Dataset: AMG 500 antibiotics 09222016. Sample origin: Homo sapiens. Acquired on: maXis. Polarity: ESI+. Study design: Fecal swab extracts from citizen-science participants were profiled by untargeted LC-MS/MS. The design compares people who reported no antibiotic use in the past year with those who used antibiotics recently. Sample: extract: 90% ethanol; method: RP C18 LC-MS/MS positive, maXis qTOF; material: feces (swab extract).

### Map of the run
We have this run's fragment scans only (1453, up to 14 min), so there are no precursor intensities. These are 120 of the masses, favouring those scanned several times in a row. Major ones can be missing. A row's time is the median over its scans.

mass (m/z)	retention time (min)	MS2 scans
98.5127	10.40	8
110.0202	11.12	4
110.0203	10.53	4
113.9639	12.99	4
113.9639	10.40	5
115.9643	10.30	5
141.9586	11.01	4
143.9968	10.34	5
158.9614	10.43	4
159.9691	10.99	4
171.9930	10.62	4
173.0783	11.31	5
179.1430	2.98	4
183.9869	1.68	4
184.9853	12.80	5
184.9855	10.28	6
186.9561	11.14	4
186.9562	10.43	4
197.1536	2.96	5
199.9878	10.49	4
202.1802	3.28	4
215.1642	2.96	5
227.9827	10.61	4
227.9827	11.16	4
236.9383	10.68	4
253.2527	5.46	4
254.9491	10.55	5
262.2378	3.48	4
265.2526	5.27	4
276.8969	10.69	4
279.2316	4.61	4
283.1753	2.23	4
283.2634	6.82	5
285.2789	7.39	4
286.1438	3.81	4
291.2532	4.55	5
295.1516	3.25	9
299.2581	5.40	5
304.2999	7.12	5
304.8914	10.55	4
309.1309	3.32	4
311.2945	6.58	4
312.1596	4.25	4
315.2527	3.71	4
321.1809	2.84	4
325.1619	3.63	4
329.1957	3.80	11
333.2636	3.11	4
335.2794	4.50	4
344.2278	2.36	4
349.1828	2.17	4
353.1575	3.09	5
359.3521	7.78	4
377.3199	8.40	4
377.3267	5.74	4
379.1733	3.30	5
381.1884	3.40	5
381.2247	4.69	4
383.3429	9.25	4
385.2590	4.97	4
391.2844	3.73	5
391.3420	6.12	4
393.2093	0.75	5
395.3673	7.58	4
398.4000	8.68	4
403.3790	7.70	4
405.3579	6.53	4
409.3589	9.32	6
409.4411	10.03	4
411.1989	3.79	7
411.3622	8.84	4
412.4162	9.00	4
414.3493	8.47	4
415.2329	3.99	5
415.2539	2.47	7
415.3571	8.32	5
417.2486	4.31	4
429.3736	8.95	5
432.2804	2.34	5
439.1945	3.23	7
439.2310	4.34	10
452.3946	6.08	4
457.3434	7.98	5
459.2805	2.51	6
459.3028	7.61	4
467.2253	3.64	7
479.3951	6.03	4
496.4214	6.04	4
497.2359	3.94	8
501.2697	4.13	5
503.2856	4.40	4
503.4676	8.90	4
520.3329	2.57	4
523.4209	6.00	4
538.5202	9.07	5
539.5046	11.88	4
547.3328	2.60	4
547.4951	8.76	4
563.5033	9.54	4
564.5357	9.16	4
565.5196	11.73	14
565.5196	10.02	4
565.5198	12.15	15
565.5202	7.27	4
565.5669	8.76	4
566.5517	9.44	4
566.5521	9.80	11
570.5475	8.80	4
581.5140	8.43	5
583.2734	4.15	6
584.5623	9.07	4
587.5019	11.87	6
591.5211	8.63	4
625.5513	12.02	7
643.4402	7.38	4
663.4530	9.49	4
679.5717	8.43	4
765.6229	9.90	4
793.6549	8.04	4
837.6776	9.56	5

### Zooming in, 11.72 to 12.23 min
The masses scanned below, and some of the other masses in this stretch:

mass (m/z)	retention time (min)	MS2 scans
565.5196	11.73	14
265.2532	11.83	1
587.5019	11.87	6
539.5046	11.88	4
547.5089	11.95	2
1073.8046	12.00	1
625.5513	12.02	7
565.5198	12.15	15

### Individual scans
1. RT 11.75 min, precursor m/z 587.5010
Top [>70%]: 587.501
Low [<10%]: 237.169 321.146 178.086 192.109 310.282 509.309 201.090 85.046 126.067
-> The ion is C36H68NaO4+. This ion alone may not settle the call.

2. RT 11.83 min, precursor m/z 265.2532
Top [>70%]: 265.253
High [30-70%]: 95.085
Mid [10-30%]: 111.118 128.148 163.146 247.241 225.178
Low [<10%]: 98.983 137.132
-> Tentative composition C18H33O+. Possibly formed in the source.

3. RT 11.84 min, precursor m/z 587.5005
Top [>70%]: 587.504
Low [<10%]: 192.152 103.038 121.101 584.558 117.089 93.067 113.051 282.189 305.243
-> The ion is C36H68NaO4+. This ion alone may not settle the call.

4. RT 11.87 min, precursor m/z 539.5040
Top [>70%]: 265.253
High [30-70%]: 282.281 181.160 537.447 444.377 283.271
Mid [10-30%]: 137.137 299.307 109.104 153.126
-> The ion is C34H67O4+. Much of the strong signal is not assigned to this ion.

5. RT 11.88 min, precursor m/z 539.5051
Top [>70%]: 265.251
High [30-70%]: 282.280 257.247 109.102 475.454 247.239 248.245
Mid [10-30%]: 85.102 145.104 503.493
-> The ion is C34H67O4+. A better scan would help confirm this. Much of the strong signal is not assigned to this ion.

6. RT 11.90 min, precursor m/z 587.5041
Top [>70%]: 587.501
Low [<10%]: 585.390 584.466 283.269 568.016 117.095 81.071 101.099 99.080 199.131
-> Low-mass fragments fit 99.080 C6H11O+.

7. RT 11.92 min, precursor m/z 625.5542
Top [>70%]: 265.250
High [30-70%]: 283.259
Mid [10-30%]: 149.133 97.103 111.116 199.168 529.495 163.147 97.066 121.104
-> Tentative composition C37H73N2O5+. A better scan would help confirm this. Much of the strong signal is not assigned to this ion.

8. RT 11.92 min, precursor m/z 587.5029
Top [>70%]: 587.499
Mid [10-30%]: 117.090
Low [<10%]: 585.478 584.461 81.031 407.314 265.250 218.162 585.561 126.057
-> Tentative composition C36H68NaO4+. This ion alone may not settle the call.

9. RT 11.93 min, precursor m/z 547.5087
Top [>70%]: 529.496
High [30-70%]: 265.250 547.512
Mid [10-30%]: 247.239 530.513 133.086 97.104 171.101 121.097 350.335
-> The ion is C36H67O3+.

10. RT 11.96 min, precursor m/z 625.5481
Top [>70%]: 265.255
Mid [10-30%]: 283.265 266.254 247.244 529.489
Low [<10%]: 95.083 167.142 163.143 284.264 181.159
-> Tentative composition C37H73N2O5+. A better scan would help confirm this.

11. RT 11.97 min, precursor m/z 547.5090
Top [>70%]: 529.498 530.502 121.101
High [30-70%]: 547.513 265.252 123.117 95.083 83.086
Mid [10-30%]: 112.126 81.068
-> Losses from the precursor: H2O to 529.498. Low-mass fragments fit 123.117 C9H15+, 121.101 C9H13+, 83.086 C6H11+.

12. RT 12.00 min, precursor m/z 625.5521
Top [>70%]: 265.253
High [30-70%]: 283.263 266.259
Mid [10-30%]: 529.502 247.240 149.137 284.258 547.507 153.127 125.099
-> C37H73N2O5+; most likely C37H69NO5 as [M+NH4]+. No structure assigned. (p = 0.73).
Assigned peaks:
  284.258: C17H34NO2+
  283.263: C18H35O2+
  265.253: C18H33O+
  153.127: C10H17O+

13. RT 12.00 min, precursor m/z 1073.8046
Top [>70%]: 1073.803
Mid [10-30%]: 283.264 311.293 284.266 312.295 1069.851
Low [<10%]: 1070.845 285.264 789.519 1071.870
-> No confident match or formula.

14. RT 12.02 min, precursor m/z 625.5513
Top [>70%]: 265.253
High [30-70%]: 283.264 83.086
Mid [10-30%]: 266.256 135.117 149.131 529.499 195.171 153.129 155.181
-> Tentative composition C37H73N2O5+. A better scan would help confirm this. (p = 0.70).
Assigned peaks:
  529.499: C36H65O2+
  283.264: C18H35O2+
  265.253: C18H33O+
  135.117: C10H15+
  83.086: C6H11+
Possible structures for C37H72N2O5 [M+H]+ (probability):
  0.10 Ornithine-containing lipid, CC(C)CCCCCCCCCCCC(=O)OC(CCCCCCCCCCCC(C)C)CC(=O)NC(CCCN)C(=O)O
  0.90 none of these

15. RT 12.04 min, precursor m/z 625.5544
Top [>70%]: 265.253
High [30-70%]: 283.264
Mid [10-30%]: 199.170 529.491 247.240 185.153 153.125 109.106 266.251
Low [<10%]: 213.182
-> Tentative composition C37H73N2O5+. A better scan would help confirm this. (p = 0.65).
Assigned peaks:
  283.264: C18H35O2+
  265.253: C18H33O+
  199.170: C12H23O2+
  185.153: C11H21O2+

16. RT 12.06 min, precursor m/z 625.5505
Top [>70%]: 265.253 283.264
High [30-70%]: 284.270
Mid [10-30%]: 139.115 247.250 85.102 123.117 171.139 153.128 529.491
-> Tentative composition C37H73N2O5+. A better scan would help confirm this. (p = 0.67).
Assigned peaks:
  283.264: C18H35O2+
  265.253: C18H33O+
  153.128: C10H17O+
  123.117: C9H15+
  85.102: C6H13+
Possible structures for C37H72N2O5 [M+H]+ (probability):
  0.10 Ornithine-containing lipid, CC(C)CCCCCCCCCCCC(=O)OC(CCCCCCCCCCCC(C)C)CC(=O)NC(CCCN)C(=O)O
  0.90 none of these

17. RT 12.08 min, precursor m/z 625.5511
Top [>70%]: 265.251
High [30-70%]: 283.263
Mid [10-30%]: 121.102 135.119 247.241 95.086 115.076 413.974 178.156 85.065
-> Tentative composition C37H73N2O5+. A better scan would help confirm this.

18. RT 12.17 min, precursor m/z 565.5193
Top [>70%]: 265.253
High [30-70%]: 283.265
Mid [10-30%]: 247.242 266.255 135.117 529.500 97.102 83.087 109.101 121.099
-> The ion is C36H69O4+. A better scan would help confirm this. (p = 0.98).
Assigned peaks:
  529.500: C36H65O2+
  265.253: C18H33O+
  247.242: C18H31+
  135.117: C10H15+
  109.101: C8H13+
  97.102: C7H13+

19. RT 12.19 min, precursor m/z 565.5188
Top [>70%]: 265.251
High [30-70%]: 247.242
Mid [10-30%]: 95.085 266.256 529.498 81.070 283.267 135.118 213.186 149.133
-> The ion is C36H69O4+. (p = 0.98). Likely class: Fatty Acyls. A better scan would help confirm this.
Assigned peaks:
  529.498: C36H65O2+
  247.242: C18H31+
  213.186: C13H25O2+
  149.133: C11H17+
  95.085: C7H11+
  81.070: C6H9+

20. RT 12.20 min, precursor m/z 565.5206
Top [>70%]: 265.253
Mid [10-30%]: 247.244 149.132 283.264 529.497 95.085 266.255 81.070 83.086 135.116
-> The ion is C36H69O4+. A better scan would help confirm this. (p = 0.95).
Assigned peaks:
  529.497: C36H65O2+
  283.264: C18H35O2+
  265.253: C18H33O+
  149.132: C11H17+
  95.085: C7H11+
  83.086: C6H11+
  81.070: C6H9+

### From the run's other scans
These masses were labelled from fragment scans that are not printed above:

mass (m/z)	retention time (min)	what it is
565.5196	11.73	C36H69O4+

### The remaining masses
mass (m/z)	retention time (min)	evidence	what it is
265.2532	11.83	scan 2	tentatively C18H33O+
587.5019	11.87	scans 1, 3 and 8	probably C36H68NaO4+
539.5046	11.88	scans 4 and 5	probably C34H67O4+ (the spectrum may be mixed)
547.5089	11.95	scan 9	probably C36H67O3+
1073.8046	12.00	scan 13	not assigned
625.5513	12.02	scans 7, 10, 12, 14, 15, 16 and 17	probably C37H69NO5 [M+NH4]+
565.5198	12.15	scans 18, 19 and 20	probably C36H69O4+